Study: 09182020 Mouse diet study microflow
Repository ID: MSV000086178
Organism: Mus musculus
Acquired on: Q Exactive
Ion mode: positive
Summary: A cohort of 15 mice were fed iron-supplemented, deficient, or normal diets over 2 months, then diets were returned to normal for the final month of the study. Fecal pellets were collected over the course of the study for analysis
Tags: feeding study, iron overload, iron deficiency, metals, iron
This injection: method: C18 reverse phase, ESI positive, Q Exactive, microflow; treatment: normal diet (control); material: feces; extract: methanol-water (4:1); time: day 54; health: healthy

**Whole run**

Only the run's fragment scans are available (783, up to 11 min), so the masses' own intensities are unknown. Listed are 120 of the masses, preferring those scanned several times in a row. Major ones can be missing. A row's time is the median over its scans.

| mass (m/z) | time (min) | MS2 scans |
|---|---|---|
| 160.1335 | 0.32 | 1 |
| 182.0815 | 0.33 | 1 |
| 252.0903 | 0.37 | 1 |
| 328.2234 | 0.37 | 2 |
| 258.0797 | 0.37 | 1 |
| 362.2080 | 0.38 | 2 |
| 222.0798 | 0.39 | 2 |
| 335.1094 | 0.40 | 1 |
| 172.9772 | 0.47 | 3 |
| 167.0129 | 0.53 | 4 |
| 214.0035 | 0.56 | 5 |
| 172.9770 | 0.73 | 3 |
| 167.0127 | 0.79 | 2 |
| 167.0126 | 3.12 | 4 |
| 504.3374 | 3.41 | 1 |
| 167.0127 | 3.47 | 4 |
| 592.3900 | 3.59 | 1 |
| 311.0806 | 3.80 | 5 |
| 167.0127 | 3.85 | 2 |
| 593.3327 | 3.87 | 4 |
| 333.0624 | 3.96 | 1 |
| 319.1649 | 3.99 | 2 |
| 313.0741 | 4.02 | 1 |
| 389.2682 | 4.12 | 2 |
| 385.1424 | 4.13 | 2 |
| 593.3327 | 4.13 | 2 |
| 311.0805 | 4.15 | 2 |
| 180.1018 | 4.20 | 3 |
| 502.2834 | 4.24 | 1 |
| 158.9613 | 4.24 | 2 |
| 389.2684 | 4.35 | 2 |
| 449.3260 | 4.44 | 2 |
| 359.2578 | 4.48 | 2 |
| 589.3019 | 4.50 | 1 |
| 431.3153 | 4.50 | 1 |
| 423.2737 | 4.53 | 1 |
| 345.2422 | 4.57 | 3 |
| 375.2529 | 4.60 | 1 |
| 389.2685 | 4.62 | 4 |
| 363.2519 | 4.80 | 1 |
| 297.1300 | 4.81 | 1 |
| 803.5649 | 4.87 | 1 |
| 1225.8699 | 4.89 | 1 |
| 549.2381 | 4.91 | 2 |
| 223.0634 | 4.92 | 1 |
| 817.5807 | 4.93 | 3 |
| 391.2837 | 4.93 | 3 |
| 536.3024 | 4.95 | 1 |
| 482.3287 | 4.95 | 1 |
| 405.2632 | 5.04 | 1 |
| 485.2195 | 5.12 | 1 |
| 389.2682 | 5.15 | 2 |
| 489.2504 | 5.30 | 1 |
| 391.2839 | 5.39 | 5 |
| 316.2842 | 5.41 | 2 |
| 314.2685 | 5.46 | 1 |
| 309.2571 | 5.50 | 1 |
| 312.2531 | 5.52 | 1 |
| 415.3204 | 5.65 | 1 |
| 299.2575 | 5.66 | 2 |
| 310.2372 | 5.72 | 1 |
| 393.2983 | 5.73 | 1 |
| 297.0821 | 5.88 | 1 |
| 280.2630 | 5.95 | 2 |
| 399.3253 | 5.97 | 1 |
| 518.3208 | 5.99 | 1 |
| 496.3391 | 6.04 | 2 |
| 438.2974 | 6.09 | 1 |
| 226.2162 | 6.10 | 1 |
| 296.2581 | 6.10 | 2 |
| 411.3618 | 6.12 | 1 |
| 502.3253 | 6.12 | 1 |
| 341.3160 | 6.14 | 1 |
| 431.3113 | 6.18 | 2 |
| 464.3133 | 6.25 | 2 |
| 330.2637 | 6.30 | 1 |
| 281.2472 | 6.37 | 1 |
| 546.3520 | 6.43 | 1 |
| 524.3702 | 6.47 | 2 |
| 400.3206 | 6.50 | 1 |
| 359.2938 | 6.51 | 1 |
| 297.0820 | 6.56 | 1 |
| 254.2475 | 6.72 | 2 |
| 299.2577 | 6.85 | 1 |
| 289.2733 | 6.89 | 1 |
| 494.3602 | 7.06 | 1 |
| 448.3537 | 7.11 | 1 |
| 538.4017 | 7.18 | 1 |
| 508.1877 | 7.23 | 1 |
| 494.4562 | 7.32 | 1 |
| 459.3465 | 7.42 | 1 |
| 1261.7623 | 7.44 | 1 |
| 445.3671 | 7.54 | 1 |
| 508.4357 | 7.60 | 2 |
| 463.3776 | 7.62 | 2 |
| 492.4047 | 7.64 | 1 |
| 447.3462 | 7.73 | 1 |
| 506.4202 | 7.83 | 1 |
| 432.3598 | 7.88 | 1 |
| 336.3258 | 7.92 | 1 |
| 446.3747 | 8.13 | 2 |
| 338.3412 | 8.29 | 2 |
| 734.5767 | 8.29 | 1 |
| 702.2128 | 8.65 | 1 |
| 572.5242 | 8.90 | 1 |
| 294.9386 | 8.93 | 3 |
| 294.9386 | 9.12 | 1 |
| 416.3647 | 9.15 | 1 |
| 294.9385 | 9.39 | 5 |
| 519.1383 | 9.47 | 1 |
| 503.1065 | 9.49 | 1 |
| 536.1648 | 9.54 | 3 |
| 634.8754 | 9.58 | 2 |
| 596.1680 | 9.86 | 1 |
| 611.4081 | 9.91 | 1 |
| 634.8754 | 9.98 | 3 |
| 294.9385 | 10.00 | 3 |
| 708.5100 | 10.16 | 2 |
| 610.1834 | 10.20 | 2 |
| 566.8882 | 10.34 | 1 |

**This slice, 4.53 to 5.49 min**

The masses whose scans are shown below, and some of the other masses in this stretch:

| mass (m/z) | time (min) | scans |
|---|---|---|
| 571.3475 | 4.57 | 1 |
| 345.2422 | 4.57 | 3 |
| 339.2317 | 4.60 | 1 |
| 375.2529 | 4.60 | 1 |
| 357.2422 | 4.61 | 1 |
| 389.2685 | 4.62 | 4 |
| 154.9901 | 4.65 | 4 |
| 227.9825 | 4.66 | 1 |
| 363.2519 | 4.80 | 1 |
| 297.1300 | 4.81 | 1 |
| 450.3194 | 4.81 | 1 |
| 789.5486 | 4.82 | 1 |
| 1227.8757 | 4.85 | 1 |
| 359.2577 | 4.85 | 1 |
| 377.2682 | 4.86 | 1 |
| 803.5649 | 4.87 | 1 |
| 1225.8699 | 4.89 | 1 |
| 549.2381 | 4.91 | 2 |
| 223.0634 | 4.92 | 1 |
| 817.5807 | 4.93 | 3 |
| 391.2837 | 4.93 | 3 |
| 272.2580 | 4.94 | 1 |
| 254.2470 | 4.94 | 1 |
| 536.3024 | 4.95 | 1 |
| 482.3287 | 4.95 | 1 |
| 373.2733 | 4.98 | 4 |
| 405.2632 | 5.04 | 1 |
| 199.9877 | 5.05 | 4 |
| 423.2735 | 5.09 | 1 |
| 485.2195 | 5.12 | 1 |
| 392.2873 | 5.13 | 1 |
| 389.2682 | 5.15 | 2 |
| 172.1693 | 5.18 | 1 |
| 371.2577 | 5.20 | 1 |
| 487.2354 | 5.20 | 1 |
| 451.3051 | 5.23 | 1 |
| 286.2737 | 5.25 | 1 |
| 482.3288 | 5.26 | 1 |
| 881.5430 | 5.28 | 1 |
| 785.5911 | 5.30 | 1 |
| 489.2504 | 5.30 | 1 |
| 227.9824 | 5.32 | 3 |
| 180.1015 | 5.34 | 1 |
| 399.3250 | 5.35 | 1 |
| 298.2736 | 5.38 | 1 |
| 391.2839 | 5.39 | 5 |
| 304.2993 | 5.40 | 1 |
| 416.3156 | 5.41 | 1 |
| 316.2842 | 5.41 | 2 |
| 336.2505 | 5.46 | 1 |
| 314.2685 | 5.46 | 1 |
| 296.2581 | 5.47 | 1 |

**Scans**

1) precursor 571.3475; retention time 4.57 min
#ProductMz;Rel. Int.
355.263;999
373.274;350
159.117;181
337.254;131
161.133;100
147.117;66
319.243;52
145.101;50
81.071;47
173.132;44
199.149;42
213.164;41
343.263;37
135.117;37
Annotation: C30H51O10+; most likely C30H50O10 as [M+H]+. No structure assigned. Some main peaks are unassigned, so the spectrum may be mixed.

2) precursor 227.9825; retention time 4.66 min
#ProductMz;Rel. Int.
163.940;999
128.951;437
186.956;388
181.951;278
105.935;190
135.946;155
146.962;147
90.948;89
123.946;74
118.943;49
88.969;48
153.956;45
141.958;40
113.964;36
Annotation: Reads as inorganic or metal-containing ion.

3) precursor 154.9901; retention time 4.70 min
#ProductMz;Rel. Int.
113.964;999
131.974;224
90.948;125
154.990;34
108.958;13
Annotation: Reads as inorganic or metal-containing ion.

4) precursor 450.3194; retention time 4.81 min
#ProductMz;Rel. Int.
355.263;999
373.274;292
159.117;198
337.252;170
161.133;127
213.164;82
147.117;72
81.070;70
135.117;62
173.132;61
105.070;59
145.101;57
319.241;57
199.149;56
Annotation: C26H44NO5+; most likely C26H40O5 as [M+NH4]+. No structure assigned. Likely class: Steroids and steroid derivatives.
Assigned peaks:
- 373.274 C24H37O3+ loss of C2H7NO2
- 355.263 C24H35O2+
- 337.252 C24H33O+
- 213.164 C16H21+
- 199.149 C15H19+
- 173.132 C13H17+
- 161.133 C12H17+
- 159.117 C12H15+
- 147.117 C11H15+
- 145.101 C11H13+
- 135.117 C10H15+
- 105.070 C8H9+
- 81.070 C6H9+
Candidates for C26H40O5 [M+NH4]+, with the chance of each:
- CC(=O)OC1CCC2(C)C(CC(=O)C3C2CCC2(C)C(C(C)CCC(=O)O)CCC32)C1 10%
- CC(=O)OC1CCC2(C)C(C1)C(=O)CC1C2CCC2(C)C(C(C)CCC(=O)O)CCC12 (in silico) 4%
- not listed 86%

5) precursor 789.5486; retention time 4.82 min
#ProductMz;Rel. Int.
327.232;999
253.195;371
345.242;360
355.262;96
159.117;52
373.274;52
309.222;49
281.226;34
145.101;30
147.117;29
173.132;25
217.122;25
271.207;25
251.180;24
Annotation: Ion formula probably C46H77O10+. This scan alone may not settle the call.
Assigned peaks:
- 373.274 C24H37O3+
- 345.242 C22H33O3+
- 327.232 C22H31O2+
- 309.222 C22H29O+
- 253.195 C19H25+
- 159.117 C12H15+

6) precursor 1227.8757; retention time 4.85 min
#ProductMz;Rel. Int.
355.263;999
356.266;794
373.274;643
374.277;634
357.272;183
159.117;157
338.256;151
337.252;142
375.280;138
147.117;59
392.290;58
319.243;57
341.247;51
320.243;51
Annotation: Fragments with one fitting formula: 159.117 C12H15+, 147.117 C11H15+.

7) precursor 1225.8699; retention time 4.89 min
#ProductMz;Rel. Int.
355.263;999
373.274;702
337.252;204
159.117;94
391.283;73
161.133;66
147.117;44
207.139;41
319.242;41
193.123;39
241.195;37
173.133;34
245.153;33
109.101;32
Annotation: Fragments with one fitting formula: 161.133 C12H17+, 159.117 C12H15+.

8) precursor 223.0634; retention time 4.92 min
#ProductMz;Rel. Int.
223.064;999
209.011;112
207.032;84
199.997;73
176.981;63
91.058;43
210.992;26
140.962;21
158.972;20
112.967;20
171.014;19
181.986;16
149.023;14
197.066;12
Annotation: Likely chromium adduct ion: CrC7H18NO2Na+.

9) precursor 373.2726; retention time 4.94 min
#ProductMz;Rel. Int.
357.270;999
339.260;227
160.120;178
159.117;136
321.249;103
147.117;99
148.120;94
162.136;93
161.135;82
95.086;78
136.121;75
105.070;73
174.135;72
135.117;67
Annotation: Ion formula probably C24H37O3+. Some main peaks are unassigned, so the spectrum may be mixed.

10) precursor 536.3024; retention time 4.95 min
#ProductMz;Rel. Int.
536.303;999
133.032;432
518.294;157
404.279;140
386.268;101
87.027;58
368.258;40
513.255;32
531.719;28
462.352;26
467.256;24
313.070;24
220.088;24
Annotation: Mass differences fit H2O to 518.294. Candidate ion formulas, none certain: C29H46NO6S+, score 0.71. Under C29H46NO6S+: assigned product ions: 518.294 C29H44NO5S+, 404.279 C24H38NO4+, 386.268 C24H36NO3+, 368.258 C24H34NO2+, 133.032 C5H9O2S+, 87.027 C4H7S+.

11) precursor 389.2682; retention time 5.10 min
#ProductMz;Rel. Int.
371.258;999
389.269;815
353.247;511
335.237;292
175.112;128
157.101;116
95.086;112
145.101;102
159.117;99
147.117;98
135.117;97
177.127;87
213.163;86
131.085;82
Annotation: Composition C24H37O4+; not identified further. Likely class: Steroids and steroid derivatives. This scan alone may not settle the call.
Assigned peaks:
- 389.269 C24H37O4+ precursor
- 371.258 C24H35O3+ loss of H2O
- 353.247 C24H33O2+ loss of 2 H2O
- 335.237 C24H31O+ loss of 3 H2O
- 213.163 C16H21+
- 177.127 C12H17O+
- 175.112 C12H15O+
- 159.117 C12H15+
- 157.101 C12H13+
- 147.117 C11H15+
- 145.101 C11H13+
- 135.117 C10H15+
- 131.085 C10H11+
- 95.086 C7H11+

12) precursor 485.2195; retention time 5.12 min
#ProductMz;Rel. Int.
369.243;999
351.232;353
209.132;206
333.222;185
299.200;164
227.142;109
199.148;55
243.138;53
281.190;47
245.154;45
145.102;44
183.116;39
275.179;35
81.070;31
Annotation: Ion formula probably C24H37O8S+.

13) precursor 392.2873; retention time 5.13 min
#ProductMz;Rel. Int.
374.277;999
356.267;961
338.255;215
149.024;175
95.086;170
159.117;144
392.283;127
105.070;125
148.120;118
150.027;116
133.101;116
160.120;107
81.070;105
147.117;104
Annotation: Composition C24H39O4+; not identified further. The selected precursor is its M+1 isotope peak.

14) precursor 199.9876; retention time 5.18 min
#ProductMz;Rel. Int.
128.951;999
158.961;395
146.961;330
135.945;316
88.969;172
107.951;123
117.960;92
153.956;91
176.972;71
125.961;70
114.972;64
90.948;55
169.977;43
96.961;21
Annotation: Reads as inorganic or metal-containing ion.

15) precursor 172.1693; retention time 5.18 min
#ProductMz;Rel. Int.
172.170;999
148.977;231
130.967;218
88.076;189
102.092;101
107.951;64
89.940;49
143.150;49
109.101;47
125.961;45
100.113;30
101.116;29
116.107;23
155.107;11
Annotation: C10H22NO+; most likely C10H21NO as [M+H]+. No structure assigned.

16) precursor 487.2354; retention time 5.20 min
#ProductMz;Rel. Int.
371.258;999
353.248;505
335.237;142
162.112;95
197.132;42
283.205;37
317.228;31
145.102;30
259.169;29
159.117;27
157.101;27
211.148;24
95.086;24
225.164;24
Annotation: Ion formula probably C24H39O8S+.

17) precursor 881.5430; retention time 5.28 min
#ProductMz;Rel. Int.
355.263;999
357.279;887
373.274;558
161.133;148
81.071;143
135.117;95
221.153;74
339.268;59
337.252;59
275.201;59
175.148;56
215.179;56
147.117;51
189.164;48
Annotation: Fragments with one fitting formula: 161.133 C12H17+, 147.117 C11H15+, 135.117 C10H15+, 81.071 C6H9+.

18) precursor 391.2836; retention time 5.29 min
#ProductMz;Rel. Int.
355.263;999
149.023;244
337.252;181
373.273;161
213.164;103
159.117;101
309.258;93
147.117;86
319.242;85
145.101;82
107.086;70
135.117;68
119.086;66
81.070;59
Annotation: Likely 12-Ketolithocholic acid, CC(CCC(=O)O)C1CCC2C3CCC4CC(O)CCC4(C)C3CC(=O)C12C or a close isomer (C24H38O4, [M+H]+). Likely class: Steroids and steroid derivatives.
Assigned peaks:
- 373.273 C24H37O3+ loss of H2O
- 355.263 C24H35O2+ loss of 2 H2O
- 337.252 C24H33O+ loss of 3 H2O
- 319.242 C24H31+
- 309.258 C23H33+
- 213.164 C16H21+
- 159.117 C12H15+
- 149.023 C8H5O3+
- 147.117 C11H15+
- 145.101 C11H13+
- 135.117 C10H15+
- 119.086 C9H11+
- 107.086 C8H11+
- 81.070 C6H9+
Candidates for C24H38O4 [M+H]+, with the chance of each:
- 12-Ketolithocholic acid, CC(CCC(=O)O)C1CCC2C3CCC4CC(O)CCC4(C)C3CC(=O)C12C 28%
- 3beta-Hydroxy-11-oxo-5beta-cholan-24-oic Acid, CC(CCC(=O)O)C1CCC2C3CCC4CC(O)CCC4(C)C3C(=O)CC12C 12%
- 3alpha,7beta-Dihydroxy-5beta-chol-22-en-24-oic Acid, CC(C=CC(=O)O)C1CCC2C3C(O)CC4CC(O)CCC4(C)C3CCC12C 6%
- 7beta-Hydroxy-12-oxo-5beta-cholan-24-oic Acid, CC(CCC(=O)O)C1CCC2C3C(O)CC4CCCCC4(C)C3CC(=O)C12C 5%
- not listed 49%

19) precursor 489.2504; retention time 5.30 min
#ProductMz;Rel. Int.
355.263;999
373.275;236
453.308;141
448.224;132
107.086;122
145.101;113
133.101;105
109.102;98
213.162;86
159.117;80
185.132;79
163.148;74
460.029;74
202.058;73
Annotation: C24H41O8S+; most likely C24H40O8S as [M+H]+. No structure assigned.

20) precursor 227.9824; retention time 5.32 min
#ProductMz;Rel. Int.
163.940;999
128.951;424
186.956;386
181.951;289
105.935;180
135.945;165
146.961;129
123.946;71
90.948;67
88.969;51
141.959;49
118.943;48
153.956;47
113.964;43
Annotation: Reads as inorganic or metal-containing ion.

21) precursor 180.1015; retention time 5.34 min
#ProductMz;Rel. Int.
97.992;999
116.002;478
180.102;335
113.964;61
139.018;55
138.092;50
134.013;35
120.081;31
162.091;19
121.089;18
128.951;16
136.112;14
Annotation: Ion formula probably C10H14NO2+. Some main peaks are unassigned, so the spectrum may be mixed.

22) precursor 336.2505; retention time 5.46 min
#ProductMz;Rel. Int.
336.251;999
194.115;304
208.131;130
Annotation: C18H35NNaO3+; most likely C18H35NO3 as [M+Na]+. No structure assigned. Likely class: Carboxylic acids and derivatives. This scan alone may not settle the call.
Assigned peaks:
- 336.251 C18H35NNaO3+ precursor
- 208.131 C10H19NNaO2+
- 194.115 C9H17NNaO2+
Candidates for C18H35NO3 [M+Na]+, with the chance of each:
- N-palmitoylglycine, CCCCCCCCCCCCCCCC(=O)NCC(=O)O 17%
- 9-(nonanoylamino)nonanoic Acid, CCCCCCCCC(=O)NCCCCCCCCC(=O)O 3%
- not listed 80%

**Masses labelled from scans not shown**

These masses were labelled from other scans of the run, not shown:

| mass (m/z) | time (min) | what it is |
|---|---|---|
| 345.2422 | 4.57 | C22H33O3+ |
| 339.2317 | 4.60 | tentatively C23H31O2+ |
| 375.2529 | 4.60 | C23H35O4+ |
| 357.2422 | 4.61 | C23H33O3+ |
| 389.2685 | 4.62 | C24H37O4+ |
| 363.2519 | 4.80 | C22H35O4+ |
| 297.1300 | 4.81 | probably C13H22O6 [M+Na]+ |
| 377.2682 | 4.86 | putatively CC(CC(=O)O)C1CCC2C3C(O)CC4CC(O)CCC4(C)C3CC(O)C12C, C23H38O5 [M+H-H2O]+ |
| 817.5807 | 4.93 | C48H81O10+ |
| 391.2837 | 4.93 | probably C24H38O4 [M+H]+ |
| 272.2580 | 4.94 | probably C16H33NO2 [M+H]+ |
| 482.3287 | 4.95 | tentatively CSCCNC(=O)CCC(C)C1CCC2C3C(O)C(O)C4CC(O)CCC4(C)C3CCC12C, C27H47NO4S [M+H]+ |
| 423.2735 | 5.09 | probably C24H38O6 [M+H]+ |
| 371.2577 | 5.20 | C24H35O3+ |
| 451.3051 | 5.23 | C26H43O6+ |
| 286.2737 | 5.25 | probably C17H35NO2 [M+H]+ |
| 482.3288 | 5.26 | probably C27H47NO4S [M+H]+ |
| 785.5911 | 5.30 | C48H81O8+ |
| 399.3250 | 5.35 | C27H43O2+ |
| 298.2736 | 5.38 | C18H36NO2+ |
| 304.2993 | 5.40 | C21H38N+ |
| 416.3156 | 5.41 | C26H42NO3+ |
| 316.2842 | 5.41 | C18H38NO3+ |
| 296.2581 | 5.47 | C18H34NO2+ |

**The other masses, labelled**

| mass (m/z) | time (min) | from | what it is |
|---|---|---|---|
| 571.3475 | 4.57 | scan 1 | probably C30H50O10 [M+H]+ (the spectrum may be mixed) |
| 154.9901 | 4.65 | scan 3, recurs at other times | probably an inorganic or metal-containing ion (perhaps background, or a peak's tail) |
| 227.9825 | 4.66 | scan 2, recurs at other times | probably an inorganic or metal-containing ion (perhaps background, or a peak's tail) |
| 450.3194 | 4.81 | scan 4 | probably C26H40O5 [M+NH4]+ |
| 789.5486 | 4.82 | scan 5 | tentatively C46H77O10+ |
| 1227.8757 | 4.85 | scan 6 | unassigned |
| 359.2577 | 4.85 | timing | probably [M+H-2H2O]+ of the molecule that gives 377.2682 (C23H38O5) |
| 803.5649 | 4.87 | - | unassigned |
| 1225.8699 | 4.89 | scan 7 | unassigned |
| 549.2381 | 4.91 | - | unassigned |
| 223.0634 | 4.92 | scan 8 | probably a chromium adduct ion |
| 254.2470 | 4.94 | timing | probably [M+H-H2O]+ of the molecule that gives 272.2580 (C16H33NO2) |
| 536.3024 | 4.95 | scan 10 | unassigned |
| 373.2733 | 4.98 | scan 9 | tentatively C24H37O3+ (the spectrum may be mixed) |
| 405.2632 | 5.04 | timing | probably [M+H-H2O]+ of the molecule that gives 423.2735 (C24H38O6) |
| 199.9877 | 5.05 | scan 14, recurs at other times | probably an inorganic or metal-containing ion (perhaps background, or a peak's tail) |
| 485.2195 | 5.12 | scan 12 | tentatively C24H37O8S+ |
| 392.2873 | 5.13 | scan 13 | perhaps an isotope peak of C24H39O4+ |
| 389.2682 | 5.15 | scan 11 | probably C24H37O4+ |
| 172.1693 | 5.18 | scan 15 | probably C10H21NO [M+H]+ |
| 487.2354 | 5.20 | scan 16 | tentatively C24H39O8S+ |
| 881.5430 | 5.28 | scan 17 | unassigned |
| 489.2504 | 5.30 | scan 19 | probably C24H40O8S [M+H]+ |
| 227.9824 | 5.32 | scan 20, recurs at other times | probably an inorganic or metal-containing ion (perhaps background, or a peak's tail) |
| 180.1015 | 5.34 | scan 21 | tentatively C10H14NO2+ (the spectrum may be mixed) |
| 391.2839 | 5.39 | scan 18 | likely 12-Ketolithocholic acid or an isomer, C24H38O4 [M+H]+ |
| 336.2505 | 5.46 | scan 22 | probably C18H35NO3 [M+Na]+ |
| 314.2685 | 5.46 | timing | probably [M+H]+ of the molecule that gives 336.2505 (C18H35NO3) |

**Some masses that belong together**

- At 4.86 min, 2 masses probably come from one molecule, putatively CC(CC(=O)O)C1CCC2C3C(O)CC4CC(O)CCC4(C)C3CC(O)C12C (C23H38O5): 377.2682 [M+H-H2O]+ and 359.2577 [M+H-2H2O]+.
- At 4.94 min, 2 masses probably come from one molecule, C16H33NO2: 272.2580 [M+H]+ and 254.2470 [M+H-H2O]+.
- At 5.09 min, 2 masses probably come from one molecule, C24H38O6: 423.2735 [M+H]+ and 405.2632 [M+H-H2O]+.
- At 5.46 min, 2 masses probably come from one molecule, C18H35NO3: 336.2505 [M+Na]+ and 314.2685 [M+H]+.